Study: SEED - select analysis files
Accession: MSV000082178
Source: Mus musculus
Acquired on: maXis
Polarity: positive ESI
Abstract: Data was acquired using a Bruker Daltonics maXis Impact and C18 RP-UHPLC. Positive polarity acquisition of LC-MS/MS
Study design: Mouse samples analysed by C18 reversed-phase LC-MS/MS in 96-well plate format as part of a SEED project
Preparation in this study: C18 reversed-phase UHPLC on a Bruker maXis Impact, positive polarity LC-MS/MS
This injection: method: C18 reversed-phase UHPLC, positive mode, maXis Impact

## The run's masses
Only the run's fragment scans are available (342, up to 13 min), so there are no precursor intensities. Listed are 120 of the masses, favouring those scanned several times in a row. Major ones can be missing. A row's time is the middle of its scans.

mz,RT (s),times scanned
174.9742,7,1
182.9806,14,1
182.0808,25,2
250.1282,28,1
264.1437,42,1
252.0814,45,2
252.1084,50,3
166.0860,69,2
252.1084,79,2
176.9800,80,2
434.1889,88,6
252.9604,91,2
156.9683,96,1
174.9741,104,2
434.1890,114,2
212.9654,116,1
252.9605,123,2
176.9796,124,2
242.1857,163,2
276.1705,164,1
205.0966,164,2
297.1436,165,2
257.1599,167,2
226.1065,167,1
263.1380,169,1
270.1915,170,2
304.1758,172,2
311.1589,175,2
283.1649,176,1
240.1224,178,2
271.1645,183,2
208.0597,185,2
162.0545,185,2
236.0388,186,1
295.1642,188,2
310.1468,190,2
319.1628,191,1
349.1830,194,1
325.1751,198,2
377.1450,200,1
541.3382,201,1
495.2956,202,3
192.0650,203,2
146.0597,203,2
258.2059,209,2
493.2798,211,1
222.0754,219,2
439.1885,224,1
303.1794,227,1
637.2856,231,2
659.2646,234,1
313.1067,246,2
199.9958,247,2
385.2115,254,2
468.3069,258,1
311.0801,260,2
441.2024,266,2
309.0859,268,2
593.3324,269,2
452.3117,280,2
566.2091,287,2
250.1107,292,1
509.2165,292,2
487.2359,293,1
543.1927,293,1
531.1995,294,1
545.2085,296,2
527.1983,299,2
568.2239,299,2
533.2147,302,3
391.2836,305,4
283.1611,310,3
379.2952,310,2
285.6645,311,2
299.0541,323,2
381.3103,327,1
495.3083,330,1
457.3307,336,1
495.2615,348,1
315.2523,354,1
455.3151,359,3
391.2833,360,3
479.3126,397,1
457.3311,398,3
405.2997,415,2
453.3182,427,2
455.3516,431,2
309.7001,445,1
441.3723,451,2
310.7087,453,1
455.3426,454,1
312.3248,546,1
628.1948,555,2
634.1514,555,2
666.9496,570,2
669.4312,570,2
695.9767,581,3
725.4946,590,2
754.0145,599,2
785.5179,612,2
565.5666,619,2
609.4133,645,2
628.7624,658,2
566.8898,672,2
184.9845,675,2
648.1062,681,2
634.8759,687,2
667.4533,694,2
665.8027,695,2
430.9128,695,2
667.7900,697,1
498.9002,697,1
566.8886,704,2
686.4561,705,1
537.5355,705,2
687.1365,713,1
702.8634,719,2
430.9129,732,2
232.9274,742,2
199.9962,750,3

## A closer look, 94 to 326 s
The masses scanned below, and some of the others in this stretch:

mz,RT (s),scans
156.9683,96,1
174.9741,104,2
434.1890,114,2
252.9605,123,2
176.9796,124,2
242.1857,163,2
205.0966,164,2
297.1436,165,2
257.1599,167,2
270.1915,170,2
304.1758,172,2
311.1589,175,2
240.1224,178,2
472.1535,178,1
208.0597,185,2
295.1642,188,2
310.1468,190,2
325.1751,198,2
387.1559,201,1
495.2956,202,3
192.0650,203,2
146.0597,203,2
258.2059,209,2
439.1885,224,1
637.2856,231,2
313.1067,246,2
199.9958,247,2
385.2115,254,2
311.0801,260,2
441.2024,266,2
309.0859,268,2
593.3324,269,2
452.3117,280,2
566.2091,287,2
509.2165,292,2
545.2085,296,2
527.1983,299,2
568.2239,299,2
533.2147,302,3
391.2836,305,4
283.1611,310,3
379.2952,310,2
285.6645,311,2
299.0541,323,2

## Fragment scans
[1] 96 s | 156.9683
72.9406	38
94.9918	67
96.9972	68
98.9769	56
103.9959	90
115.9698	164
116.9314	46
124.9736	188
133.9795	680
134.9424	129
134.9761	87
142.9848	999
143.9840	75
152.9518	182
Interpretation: Reads as inorganic or metal-containing ion. (p = 0.65)

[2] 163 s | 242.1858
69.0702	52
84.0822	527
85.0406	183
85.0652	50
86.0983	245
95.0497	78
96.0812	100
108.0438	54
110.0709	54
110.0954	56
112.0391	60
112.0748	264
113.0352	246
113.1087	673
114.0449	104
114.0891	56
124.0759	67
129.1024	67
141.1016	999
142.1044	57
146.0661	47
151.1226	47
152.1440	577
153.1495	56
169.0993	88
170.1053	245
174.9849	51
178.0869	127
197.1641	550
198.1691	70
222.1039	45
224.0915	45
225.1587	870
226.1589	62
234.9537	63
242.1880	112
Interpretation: Losses from the precursor: NH3 to 225.1587, CH3NO to 197.1641. By mass alone: 129.1024 C6H13N2O+, 124.0759 C7H10NO+, 112.0391 C5H6NO2+, 110.0709 C5H8N3+, 96.0812 C6H10N+, 69.0702 C5H9+.

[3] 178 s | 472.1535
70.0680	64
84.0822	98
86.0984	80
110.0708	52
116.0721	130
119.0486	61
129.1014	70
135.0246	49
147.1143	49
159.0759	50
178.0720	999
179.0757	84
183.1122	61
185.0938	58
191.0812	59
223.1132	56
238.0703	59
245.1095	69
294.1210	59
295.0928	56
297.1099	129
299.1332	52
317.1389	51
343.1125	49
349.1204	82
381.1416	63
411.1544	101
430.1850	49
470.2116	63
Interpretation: By mass alone: 159.0759 C6H11N2O3+, 110.0708 C5H8N3+.

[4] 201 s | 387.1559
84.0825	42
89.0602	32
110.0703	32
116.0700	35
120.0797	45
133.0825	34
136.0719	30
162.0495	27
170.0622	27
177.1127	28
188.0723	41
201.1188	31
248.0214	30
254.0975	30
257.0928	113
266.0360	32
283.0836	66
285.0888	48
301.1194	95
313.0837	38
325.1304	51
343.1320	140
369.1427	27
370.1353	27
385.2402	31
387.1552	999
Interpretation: By mass alone: 116.0700 C5H10NO2+, 89.0602 C4H9O2+. Possible markers: 89.0602 (polyethylene glycol unit).

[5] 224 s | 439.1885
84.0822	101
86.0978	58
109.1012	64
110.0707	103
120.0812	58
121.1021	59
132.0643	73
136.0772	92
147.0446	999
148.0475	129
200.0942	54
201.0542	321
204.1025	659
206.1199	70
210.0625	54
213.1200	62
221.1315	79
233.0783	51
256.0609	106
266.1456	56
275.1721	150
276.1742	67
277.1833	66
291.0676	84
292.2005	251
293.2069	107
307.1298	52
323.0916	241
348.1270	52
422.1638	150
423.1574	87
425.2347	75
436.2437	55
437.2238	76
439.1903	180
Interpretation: By mass alone: 120.0812 C8H10N+, 110.0707 C5H8N3+, 109.1012 C8H13+.

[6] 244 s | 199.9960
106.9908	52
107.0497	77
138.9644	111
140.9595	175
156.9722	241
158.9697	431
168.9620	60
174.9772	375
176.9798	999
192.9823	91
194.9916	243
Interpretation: Reads as inorganic or metal-containing ion. (p = 0.80)

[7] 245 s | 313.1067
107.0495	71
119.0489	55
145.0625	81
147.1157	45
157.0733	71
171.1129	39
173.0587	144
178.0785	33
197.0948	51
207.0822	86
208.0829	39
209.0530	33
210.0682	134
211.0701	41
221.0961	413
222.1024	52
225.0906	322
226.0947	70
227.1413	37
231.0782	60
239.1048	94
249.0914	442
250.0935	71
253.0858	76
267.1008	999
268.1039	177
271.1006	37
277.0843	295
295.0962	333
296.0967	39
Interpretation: Likely formula C18H16O5 ([M+H]+, ion C18H17O5+). (p = 0.89).
Peak assignments: 295.0962 C18H15O4+ | 267.1008 C17H15O3+ | 253.0858 C16H13O3+ | 249.0914 C17H13O2+ | 225.0906 C15H13O2+ | 221.0961 C16H13O+ | 210.0682 C14H10O2+• | 173.0587 C11H9O2+ | 119.0489 C8H7O+ | 107.0495 C7H7O+

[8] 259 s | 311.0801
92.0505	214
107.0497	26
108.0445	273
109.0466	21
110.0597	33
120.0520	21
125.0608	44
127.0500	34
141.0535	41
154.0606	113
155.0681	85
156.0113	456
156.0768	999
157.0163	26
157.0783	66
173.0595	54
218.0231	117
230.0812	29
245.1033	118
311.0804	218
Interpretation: Likely Sulfadimethoxine, COc1cc(NS(=O)(=O)c2ccc(N)cc2)nc(OC)n1 (C12H14N4O4S, [M+H]+). (p = 0.79).
Peak assignments: 311.0804 precursor | 245.1033 C12H13N4O2+ | 218.0231 C6H8N3O4S+ (piece *S(=O)(=O)Nc1cc(OC)nc(OC)n1) | 156.0768 C6H10N3O2+ (piece *Nc1cc(OC)nc(OC)n1) | 156.0113 C6H6NO2S+ (piece *S(=O)(=O)c1ccc(N)cc1) | 154.0606 C6H8N3O2+ (piece *Nc1cc(OC)nc(OC)n1) | 108.0445 C6H6NO+
Candidates for C12H14N4O4S [M+H]+, with the chance of each: Sulfadimethoxine, COc1cc(NS(=O)(=O)c2ccc(N)cc2)nc(OC)n1 79% | sulphamoprine, COc1cc(OC)nc(NS(=O)(=O)c2ccc(N)cc2)n1 9% | Sulfadoxine, COc1ncnc(NS(=O)(=O)c2ccc(N)cc2)c1OC 5% | something else 7%

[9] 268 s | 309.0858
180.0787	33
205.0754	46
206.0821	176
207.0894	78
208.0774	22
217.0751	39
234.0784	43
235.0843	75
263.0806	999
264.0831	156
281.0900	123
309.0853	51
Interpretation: Likely Flazin, O=C(O)c1cc2c([nH]c3ccccc32)c(-c2ccc(CO)o2)n1 (C17H12N2O4, [M+H]+). (p = 0.81).
Peak assignments: 309.0853 precursor | 263.0806 C16H11N2O2+ | 205.0754 C14H9N2+
Candidates for C17H12N2O4 [M+H]+, with the chance of each: Flazin, O=C(O)c1cc2c([nH]c3ccccc32)c(-c2ccc(CO)o2)n1 81% | something else 19%

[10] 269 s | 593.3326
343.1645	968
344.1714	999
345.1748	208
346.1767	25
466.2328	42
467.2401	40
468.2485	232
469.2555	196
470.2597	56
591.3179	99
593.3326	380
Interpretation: Likely formula C33H44N4O6 ([M+H]+, ion C33H45N4O6+). (p = 0.88). Class: Tetrapyrroles and derivatives.
Peak assignments: 593.3326 precursor | 469.2555 C26H35N3O5+• | 468.2485 C26H34N3O5+ | 466.2328 C26H32N3O5+ | 344.1714 C19H24N2O4+• | 343.1645 C19H23N2O4+
Candidates for C33H44N4O6 [M+H]+, with the chance of each: CCC1=C(C)C(=O)NC1CC1=NC(=Cc2[nH]c(CC3NC(=O)C(CC)C3C)c(C)c2CCC(=O)O)C(CCC(=O)O)=C1C (in silico) 12% | CCC=C(C)C(Cc1[nH]c(C=C2N=C(CC3NC(=O)C(C)=C3CC)C(C)=C2CCC(=O)O)c(CCC(=O)O)c1C)NC=O 4% | something else 84%

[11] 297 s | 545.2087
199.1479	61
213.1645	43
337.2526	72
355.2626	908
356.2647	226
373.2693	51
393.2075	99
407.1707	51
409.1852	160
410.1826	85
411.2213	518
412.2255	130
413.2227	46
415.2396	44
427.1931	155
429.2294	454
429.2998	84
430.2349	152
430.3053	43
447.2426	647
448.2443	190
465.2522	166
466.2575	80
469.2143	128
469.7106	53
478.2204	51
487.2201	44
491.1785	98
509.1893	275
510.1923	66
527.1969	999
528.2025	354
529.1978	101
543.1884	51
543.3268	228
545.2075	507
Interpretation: Losses from the precursor: 2 H2O to 509.1893, SO3 to 465.2522. Formula candidates: C23H37N4O7S2+ 0.12.

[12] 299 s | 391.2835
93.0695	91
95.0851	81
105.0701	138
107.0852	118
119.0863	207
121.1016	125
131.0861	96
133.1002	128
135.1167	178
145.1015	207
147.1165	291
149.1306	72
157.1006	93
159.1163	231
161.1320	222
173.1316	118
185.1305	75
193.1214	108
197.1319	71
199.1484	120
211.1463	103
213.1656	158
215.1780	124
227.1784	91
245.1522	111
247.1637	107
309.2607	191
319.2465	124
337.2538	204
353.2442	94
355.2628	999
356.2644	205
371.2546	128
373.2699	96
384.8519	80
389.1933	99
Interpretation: Likely formula C24H38O4 ([M+H]+, ion C24H39O4+). (p = 0.78). Class: Steroids and steroid derivatives.
Peak assignments: 355.2628 C24H35O2+ | 227.1784 C17H23+ | 199.1484 C15H19+ | 197.1319 C15H17+ | 193.1214 C12H17O2+ | 173.1316 C13H17+ | 161.1320 C12H17+ | 159.1163 C12H15+ | 157.1006 C12H13+ | 147.1165 C11H15+ | 145.1015 C11H13+ | 135.1167 C10H15+ | 133.1002 C10H13+ | 131.0861 C10H11+ | 121.1016 C9H13+ | 119.0863 C9H11+ | 107.0852 C8H11+ | 105.0701 C8H9+ | 95.0851 C7H11+ | 93.0695 C7H9+
Candidates, with the chance of each: CC(CCC(=O)O)C1CCC2C3CC(=O)C4CC(O)CCC4(C)C3CCC12C as [M+H]+ 16% | 3beta,7beta-Dihydroxychol-5-en-24-oic Acid, CC(CCC(=O)O)C1CCC2C3C(O)C=C4CC(O)CCC4(C)C3CCC12C as [M+H]+ 6% | Muricholic acid, CC(CCC(=O)O)C1CCC2C3C(O)C(O)C4CC(O)CCC4(C)C3CCC12C as [M+H-H2O]+ 4% | 12alpha-hydroxy-3-oxo-5beta-cholan-24-oate, CC(CCC(=O)O)C1CCC2C3CCC4CC(=O)CCC4(C)C3CC(O)C12C as [M+H]+ 4% | something else 70%

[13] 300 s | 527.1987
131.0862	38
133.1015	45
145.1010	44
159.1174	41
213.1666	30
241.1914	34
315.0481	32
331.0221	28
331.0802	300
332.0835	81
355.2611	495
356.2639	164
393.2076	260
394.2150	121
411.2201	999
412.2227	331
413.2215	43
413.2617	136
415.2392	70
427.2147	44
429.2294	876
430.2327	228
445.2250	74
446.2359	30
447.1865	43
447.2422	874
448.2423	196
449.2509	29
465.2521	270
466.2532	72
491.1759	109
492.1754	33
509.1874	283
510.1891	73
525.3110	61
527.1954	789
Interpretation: Losses from the precursor: H2O to 509.1874, SO3 to 447.2422.

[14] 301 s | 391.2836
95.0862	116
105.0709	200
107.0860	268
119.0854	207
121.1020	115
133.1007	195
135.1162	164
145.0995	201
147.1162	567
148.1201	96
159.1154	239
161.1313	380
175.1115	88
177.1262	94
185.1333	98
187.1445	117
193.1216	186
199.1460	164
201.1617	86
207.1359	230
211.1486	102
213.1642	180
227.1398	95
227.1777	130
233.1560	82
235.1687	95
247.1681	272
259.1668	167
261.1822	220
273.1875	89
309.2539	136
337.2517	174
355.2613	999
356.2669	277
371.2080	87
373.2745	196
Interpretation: The ion is C24H39O4+. (p = 1.00). Class: Steroids and steroid derivatives.
Peak assignments: 373.2745 C24H37O3+ | 337.2517 C24H33O+ | 247.1681 C16H23O2+ | 235.1687 C15H23O2+ | 213.1642 C16H21+ | 211.1486 C16H19+ | 193.1216 C12H17O2+ | 177.1262 C12H17O+ | 175.1115 C12H15O+ | 161.1313 C12H17+ | 147.1162 C11H15+ | 135.1162 C10H15+ | 133.1007 C10H13+ | 121.1020 C9H13+ | 119.0854 C9H11+ | 107.0860 C8H11+ | 95.0862 C7H11+

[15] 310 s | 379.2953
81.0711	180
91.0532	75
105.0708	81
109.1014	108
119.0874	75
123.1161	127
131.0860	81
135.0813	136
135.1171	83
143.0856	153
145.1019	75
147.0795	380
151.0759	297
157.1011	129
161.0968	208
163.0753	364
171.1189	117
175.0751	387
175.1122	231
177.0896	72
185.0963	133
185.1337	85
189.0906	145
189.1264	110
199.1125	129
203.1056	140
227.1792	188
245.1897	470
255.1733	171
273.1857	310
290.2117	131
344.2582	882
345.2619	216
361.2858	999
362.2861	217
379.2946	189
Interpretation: Best ion formula, uncertain: C22H39N2O3+. (p = 0.54).
Peak assignments: 379.2946 precursor | 361.2858 C22H37N2O2+ | 344.2582 C22H34NO2+ | 290.2117 C18H28NO2+ | 245.1897 C17H25O+ | 203.1056 C13H15O2+ | 199.1125 C14H15O+ | 189.1264 C13H17O+ | 189.0906 C12H13O2+ | 185.0963 C13H13O+ | 175.1122 C12H15O+ | 175.0751 C11H11O2+ | 163.0753 C10H11O2+ | 161.0968 C11H13O+ | 157.1011 C12H13+ | 151.0759 C9H11O2+ | 147.0795 C10H11O+ | 145.1019 C11H13+ | 143.0856 C11H11+ | 135.1171 C10H15+ | 135.0813 C9H11O+ | 131.0860 C10H11+ | 123.1161 C9H15+ | 109.1014 C8H13+ | 91.0532 C7H7+

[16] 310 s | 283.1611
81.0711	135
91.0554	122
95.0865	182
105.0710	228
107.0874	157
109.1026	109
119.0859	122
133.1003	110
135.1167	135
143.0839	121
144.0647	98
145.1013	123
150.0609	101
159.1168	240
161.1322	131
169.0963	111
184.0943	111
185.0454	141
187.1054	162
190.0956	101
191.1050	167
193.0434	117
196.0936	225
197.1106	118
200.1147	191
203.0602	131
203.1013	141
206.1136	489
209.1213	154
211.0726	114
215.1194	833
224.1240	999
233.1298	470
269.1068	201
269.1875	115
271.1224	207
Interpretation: By mass alone: 144.0647 C6H10NO3+.

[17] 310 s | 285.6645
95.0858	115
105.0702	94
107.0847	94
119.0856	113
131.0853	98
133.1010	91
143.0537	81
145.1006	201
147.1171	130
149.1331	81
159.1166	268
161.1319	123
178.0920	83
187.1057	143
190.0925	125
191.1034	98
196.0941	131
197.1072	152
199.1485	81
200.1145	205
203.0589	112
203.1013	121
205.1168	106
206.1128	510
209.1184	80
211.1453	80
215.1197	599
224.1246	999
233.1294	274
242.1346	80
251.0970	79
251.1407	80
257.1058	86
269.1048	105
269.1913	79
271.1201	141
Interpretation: Unknown.

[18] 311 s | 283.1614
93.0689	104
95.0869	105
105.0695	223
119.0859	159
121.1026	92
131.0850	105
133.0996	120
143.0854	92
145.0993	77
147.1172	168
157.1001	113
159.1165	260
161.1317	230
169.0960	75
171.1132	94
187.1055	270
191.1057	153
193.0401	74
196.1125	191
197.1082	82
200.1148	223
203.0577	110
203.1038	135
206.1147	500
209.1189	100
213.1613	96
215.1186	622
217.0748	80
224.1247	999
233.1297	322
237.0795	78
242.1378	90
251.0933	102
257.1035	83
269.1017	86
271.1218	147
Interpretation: Unknown.

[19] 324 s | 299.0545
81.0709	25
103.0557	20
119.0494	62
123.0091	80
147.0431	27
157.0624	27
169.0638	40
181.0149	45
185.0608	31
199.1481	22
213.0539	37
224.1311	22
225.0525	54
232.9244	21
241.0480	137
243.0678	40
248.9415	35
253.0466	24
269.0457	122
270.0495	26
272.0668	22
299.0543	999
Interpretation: The ion is C16H11O6+. This scan alone may not settle the call.

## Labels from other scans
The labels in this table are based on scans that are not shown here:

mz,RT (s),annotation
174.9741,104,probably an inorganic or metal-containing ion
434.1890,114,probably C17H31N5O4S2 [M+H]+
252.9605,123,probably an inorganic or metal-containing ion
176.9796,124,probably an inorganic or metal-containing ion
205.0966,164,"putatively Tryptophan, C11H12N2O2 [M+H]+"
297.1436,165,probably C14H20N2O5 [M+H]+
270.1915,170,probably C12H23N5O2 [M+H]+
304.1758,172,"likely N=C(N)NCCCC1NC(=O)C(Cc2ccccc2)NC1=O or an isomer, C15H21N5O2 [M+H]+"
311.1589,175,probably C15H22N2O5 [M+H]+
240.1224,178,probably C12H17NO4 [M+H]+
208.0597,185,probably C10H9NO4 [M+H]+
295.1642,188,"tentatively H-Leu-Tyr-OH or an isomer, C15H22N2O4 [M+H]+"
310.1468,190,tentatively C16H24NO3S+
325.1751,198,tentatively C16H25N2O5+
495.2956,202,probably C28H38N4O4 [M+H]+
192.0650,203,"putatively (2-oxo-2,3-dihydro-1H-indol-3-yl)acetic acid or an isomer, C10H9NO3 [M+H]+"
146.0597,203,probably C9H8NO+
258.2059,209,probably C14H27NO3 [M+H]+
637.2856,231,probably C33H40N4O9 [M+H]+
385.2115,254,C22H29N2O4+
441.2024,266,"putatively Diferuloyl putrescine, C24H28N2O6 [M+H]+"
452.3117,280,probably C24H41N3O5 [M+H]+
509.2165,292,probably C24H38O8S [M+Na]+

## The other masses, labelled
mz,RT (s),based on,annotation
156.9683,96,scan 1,probably an inorganic or metal-containing ion
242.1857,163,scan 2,no label
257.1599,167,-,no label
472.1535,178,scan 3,no label
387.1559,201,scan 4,no label
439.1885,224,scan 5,no label
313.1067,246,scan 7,probably C18H16O5 [M+H]+
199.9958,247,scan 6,probably an inorganic or metal-containing ion
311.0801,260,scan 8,"likely Sulfadimethoxine, C12H14N4O4S [M+H]+, often an added standard"
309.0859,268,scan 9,"likely Flazin, C17H12N2O4 [M+H]+"
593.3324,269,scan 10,probably C33H44N4O6 [M+H]+
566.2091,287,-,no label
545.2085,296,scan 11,no label
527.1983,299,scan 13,no label
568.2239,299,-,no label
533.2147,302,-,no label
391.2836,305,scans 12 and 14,probably C24H38O4 [M+H]+
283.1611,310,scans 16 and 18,no label
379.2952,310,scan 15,tentatively C22H39N2O3+
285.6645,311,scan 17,no label
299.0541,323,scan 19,probably C16H11O6+